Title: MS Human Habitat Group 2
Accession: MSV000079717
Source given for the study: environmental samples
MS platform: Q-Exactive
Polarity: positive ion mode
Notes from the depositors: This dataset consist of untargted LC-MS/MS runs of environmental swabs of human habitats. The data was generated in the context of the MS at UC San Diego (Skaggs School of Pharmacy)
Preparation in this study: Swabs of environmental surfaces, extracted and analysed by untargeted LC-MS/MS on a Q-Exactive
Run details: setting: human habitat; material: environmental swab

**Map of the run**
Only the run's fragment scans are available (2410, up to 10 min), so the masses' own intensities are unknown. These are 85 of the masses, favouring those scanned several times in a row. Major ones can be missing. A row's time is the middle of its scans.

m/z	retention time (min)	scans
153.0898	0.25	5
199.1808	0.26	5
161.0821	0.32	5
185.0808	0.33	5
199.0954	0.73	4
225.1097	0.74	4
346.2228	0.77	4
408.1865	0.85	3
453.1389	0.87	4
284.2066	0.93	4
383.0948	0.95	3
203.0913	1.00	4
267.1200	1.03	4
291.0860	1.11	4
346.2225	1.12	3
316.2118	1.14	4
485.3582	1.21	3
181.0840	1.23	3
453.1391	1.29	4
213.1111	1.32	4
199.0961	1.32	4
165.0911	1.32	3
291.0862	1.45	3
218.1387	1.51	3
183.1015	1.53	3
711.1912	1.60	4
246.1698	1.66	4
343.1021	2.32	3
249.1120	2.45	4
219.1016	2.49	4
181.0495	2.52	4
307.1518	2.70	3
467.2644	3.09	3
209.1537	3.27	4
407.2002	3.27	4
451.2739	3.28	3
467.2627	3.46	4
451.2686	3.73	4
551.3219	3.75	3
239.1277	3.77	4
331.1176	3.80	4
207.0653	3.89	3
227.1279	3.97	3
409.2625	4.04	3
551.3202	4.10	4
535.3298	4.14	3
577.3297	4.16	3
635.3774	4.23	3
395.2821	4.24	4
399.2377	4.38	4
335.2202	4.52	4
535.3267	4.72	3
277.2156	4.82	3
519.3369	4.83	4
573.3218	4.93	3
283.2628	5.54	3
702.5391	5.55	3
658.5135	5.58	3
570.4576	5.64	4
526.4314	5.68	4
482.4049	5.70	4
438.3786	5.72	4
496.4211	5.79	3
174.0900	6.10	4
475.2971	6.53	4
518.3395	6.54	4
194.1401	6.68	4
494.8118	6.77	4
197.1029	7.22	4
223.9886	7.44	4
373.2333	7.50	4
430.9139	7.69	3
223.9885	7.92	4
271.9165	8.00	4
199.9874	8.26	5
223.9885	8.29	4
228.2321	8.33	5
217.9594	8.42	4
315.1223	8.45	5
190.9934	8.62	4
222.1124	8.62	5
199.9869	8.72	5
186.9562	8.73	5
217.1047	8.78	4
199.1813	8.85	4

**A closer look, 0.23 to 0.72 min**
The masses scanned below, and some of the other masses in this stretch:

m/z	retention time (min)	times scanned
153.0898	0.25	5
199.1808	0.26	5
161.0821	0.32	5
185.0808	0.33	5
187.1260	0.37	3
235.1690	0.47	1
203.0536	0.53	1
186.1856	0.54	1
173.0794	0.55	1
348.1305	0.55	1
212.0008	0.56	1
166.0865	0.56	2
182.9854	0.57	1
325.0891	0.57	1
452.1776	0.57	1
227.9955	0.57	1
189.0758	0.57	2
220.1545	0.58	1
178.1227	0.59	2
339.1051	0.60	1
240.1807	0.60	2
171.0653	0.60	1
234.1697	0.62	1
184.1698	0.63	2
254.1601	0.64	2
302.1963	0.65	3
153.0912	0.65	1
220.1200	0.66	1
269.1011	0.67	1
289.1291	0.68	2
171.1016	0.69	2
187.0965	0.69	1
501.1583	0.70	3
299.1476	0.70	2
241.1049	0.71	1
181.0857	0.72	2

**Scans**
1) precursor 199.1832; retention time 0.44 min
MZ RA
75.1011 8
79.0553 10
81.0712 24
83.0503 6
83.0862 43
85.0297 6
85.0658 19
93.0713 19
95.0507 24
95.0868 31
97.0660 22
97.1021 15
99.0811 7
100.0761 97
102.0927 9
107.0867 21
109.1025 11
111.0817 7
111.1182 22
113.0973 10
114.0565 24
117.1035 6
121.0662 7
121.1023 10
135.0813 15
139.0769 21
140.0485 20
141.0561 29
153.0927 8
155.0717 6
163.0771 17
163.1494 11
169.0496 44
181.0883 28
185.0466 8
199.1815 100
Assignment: Fragments with one fitting formula: 97.1021 C7H13+. No formula scored well. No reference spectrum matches.

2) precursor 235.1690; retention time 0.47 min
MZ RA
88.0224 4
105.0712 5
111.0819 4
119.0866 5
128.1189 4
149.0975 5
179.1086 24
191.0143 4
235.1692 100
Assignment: Tentative composition C15H23O2+.

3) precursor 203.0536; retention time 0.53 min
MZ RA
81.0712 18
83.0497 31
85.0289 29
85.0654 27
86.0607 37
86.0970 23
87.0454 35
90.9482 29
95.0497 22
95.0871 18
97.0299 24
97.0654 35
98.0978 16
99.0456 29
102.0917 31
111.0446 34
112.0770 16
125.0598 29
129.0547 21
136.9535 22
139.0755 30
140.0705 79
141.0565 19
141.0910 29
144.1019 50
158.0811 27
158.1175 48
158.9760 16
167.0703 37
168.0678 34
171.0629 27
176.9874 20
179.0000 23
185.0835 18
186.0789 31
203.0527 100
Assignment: Precursor loses C2H2O3 to 129.0547. Fragments with one fitting formula: 111.0446 C6H7O2+, 97.0654 C6H9O+, 95.0497 C6H7O+, 85.0654 C5H9O+, 85.0289 C4H5O2+, 83.0497 C5H7O+. No formula scored well. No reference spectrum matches.

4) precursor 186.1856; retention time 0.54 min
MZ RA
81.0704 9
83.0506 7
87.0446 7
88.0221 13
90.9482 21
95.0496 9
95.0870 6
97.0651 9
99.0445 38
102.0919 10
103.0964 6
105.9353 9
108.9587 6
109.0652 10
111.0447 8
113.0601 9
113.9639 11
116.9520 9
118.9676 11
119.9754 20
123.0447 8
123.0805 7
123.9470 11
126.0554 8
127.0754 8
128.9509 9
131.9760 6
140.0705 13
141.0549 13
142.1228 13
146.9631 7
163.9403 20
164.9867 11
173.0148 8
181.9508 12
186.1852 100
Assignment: Fragments with one fitting formula: 142.1228 C8H16NO+, 102.0919 C5H12NO+. No formula scored well. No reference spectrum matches.

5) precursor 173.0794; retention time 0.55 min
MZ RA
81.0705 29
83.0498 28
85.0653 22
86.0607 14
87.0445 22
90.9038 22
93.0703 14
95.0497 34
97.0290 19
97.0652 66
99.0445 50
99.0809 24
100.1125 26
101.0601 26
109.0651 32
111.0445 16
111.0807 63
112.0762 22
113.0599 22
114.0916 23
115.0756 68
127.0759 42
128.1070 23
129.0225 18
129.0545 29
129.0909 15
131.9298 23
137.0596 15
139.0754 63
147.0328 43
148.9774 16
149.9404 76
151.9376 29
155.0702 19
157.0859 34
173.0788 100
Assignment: Precursor loses H2O to 155.0702, 2 H2O to 137.0596, CO2 to 129.0909. Fragments with one fitting formula: 127.0759 C7H11O2+, 115.0756 C6H11O2+, 113.0599 C6H9O2+, 111.0807 C7H11O+, 111.0445 C6H7O2+, 109.0651 C7H9O+, 101.0601 C5H9O2+, 99.0809 C6H11O+, 99.0445 C5H7O2+, 97.0652 C6H9O+, 97.0290 C5H5O2+, 95.0497 C6H7O+, 93.0703 C7H9+, 87.0445 C4H7O2+, 85.0653 C5H9O+. No formula scored well. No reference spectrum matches.

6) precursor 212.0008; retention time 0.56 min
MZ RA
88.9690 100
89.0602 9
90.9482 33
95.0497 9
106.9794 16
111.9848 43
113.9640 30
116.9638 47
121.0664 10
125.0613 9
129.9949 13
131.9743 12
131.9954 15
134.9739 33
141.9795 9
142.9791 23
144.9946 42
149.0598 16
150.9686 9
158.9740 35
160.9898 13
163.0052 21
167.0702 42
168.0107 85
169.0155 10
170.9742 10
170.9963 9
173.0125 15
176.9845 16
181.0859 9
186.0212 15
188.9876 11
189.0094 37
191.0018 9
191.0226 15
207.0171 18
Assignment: Likely iron adduct ion: FeC7H10NO3+. Estimated probability 0.93.

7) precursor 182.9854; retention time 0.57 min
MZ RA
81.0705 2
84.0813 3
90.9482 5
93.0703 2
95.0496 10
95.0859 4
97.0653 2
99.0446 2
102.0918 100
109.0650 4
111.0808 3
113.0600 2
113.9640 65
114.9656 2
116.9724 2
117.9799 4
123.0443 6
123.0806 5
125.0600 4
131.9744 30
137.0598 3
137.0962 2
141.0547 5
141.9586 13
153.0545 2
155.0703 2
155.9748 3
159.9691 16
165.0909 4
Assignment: Likely iron adduct ion: FeC5H7N2O2+. Estimated probability 0.70.

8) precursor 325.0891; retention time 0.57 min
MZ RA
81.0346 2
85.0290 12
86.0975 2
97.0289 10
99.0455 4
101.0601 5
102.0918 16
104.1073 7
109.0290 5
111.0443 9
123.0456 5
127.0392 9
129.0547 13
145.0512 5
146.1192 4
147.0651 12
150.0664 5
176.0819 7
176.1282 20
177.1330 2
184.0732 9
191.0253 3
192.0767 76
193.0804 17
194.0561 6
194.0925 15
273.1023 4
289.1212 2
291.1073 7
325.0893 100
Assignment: Tentative composition C13H18NaO8+. This scan alone may not settle the call. Estimated probability 0.83.
Peaks:
325.0893 C13H18NaO8+ precursor
147.0651 C6H11O4+
129.0547 C6H9O3+
127.0392 C6H7O3+
111.0443 C6H7O2+
109.0290 C6H5O2+
101.0601 C5H9O2+
97.0289 C5H5O2+
85.0290 C4H5O2+

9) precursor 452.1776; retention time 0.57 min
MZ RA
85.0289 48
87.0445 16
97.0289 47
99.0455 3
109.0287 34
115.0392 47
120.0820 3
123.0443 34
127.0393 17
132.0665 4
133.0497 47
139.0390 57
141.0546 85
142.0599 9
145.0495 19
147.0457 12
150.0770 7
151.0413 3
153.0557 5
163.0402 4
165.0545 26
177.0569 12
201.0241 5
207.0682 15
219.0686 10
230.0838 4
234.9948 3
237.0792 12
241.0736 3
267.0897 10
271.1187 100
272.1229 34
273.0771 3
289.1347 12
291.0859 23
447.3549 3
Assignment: Tentatively COc1cc(OC2OC(COC3OCC(O)(CO)C3O)C(O)C(O)C2O)ccc1O or a related isomer (C18H26O12, [M+NH4]+). Estimated probability 0.51.
Peaks:
291.0859 C15H15O6+
271.1187 C13H19O6+
237.0792 C15H11NO2+•
207.0682 C14H9NO+•
177.0569 C13H7N+•
165.0545 C9H9O3+
163.0402 C9H7O3+
153.0557 C8H9O3+
150.0770 C5H12NO4+
145.0495 C6H9O4+
141.0546 C7H9O3+
139.0390 C7H7O3+
133.0497 C5H9O4+
127.0393 C6H7O3+
123.0443 C7H7O2+
115.0392 C5H7O3+
109.0287 C6H5O2+
97.0289 C5H5O2+
87.0445 C4H7O2+
85.0289 C4H5O2+

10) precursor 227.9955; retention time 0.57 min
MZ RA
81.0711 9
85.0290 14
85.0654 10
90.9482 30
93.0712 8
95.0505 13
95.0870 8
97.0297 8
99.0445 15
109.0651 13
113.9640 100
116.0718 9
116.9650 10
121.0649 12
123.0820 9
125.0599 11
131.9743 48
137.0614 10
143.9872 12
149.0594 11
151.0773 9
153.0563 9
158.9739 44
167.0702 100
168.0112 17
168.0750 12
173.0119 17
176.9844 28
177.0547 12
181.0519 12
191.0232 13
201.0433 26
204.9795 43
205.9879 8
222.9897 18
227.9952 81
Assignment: Likely iron adduct ion: FeC7H10NO4+. Estimated probability 0.77.

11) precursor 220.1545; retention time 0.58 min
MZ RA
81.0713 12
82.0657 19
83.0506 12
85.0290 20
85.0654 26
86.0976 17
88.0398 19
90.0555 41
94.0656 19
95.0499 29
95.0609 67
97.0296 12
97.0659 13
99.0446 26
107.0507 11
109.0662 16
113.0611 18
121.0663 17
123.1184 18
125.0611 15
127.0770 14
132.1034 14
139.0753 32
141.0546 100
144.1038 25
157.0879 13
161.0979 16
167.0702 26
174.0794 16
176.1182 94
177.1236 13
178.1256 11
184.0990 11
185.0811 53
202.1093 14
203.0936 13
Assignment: Ion formula C10H22NO4+; adduct and structure open. Another ion of the same compound would help confirm this. Some main peaks are unassigned, so the spectrum may be mixed.

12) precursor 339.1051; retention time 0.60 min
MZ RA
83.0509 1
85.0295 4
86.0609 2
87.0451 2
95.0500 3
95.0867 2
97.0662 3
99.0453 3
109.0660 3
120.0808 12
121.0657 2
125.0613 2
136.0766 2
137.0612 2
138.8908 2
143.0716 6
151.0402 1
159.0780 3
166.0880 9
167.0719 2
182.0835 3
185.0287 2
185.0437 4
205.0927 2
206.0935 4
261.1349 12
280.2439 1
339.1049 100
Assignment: Fragments with one fitting formula: 136.0766 C8H10NO+, 121.0657 C8H9O+, 120.0808 C8H10N+, 95.0500 C6H7O+, 86.0609 C4H8NO+. Commonly read as 136.0766 (tyrosine immonium), 120.0808 (phenylalanine immonium), though other structures fit. No formula scored well. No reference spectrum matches.

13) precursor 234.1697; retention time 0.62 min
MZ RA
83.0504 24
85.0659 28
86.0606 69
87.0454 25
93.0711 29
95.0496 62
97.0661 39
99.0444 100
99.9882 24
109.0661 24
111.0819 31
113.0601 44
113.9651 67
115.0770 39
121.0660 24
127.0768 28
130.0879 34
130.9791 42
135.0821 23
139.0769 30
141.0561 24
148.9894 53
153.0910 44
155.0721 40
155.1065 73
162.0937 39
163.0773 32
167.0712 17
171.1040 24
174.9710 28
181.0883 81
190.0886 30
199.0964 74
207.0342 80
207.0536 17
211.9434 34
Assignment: Tentative composition C11H24NO4+. Some main peaks are unassigned, so the spectrum may be mixed.

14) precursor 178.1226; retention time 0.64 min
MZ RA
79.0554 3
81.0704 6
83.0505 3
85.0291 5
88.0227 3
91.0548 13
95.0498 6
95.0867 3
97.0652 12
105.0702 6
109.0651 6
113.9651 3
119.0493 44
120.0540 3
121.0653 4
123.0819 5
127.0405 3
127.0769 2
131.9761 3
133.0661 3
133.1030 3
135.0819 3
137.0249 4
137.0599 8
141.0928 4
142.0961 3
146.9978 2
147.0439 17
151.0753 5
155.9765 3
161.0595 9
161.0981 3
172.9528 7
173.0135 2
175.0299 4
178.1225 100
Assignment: Tentative composition C11H16NO+. Estimated probability 0.81.
Peaks:
178.1225 C11H16NO+ precursor
121.0653 C8H9O+ loss of C3H7N
119.0493 C8H7O+ loss of C3H9N
109.0651 C7H9O+ loss of C4H7N
105.0702 C8H9+ loss of C3H7NO
97.0652 C6H9O+ loss of C5H7N
95.0498 C6H7O+ loss of C5H9N
91.0548 C7H7+ loss of C4H9NO
81.0704 C6H9+ loss of C5H7NO

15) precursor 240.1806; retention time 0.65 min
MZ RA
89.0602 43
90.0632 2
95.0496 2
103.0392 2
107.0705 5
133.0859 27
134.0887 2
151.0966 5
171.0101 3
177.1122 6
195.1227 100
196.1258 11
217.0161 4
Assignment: Likely 3,6,9,12-Tetraoxatetradecan-1-ol, CCOCCOCCOCCOCCO (C10H22O5, [M+NH4]+). Estimated probability 0.72.
Ranked candidates for C10H22O5 [M+NH4]+:
3,6,9,12-Tetraoxatetradecan-1-ol, CCOCCOCCOCCOCCO, p=72%
not listed, p=28%
Peaks:
195.1227 C8H19O5+ loss of C2H7N
177.1122 C8H17O4+
151.0966 C6H15O4+ loss of C4H11NO
107.0705 C4H11O3+
89.0602 C4H9O2+

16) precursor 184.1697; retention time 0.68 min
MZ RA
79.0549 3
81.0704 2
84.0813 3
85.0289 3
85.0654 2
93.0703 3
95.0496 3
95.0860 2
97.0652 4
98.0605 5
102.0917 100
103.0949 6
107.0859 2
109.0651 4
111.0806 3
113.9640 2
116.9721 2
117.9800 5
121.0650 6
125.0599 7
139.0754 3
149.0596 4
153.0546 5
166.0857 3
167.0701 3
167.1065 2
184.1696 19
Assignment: Likely formula C11H21NO ([M+H]+, ion C11H22NO+). Estimated probability 0.75.
Peaks:
184.1696 C11H22NO+ precursor
102.0917 C5H12NO+ loss of C6H10
98.0605 C5H8NO+ loss of C6H14
97.0652 C6H9O+ loss of C5H13N

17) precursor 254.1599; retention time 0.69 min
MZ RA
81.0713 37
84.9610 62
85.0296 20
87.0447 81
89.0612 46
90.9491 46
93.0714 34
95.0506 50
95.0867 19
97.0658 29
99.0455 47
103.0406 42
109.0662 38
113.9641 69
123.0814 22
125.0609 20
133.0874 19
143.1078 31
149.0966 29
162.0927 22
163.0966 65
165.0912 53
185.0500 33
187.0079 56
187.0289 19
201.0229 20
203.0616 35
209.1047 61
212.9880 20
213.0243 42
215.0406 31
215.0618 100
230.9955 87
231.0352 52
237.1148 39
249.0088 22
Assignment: Ion formula C10H24NO6+; adduct and structure open. This scan alone may not settle the call. Some main peaks are unassigned, so the spectrum may be mixed.

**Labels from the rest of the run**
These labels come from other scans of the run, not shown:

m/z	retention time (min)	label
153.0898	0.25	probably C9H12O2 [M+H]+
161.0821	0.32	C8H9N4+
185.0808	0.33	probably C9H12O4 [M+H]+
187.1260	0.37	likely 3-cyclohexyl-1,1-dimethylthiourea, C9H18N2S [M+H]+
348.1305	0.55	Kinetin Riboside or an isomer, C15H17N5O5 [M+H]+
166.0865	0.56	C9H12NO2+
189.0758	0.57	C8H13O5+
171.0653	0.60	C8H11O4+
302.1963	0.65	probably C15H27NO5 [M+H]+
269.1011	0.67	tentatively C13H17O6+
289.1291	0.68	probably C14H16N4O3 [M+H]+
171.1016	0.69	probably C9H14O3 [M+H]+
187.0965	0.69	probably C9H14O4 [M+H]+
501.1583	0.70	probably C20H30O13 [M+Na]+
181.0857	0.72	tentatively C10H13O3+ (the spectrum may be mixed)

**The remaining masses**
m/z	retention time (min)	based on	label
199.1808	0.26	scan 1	unlabelled
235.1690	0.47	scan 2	tentatively C15H23O2+
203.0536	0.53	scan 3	unlabelled
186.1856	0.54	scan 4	unlabelled
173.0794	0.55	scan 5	unlabelled
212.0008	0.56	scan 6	probably an iron adduct ion
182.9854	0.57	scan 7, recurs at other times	probably an iron adduct ion (perhaps background, or a peak's tail)
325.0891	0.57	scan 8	tentatively C13H18NaO8+
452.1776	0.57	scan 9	tentatively COc1cc(OC2OC(COC3OCC(O)(CO)C3O)C(O)C(O)C2O)ccc1O or an isomer, C18H26O12 [M+NH4]+
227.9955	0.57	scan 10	probably an iron adduct ion
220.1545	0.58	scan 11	probably C10H22NO4+ (the spectrum may be mixed)
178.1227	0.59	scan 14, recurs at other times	tentatively C11H16NO+ (perhaps background, or a peak's tail)
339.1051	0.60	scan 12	unlabelled
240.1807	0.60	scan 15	likely 3,6,9,12-Tetraoxatetradecan-1-ol, C10H22O5 [M+NH4]+, usually a lab contaminant
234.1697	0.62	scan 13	tentatively C11H24NO4+ (the spectrum may be mixed)
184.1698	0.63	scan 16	probably C11H21NO [M+H]+
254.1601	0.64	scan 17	probably C10H24NO6+ (the spectrum may be mixed)
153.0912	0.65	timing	probably [M+H-H2O]+ of the molecule that gives 171.1016 (C9H14O3)
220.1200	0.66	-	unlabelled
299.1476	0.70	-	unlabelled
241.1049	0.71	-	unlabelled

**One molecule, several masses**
- At 0.69 min, 2 masses probably come from one molecule, C9H14O3: 171.1016 [M+H]+ and 153.0912 [M+H-H2O]+.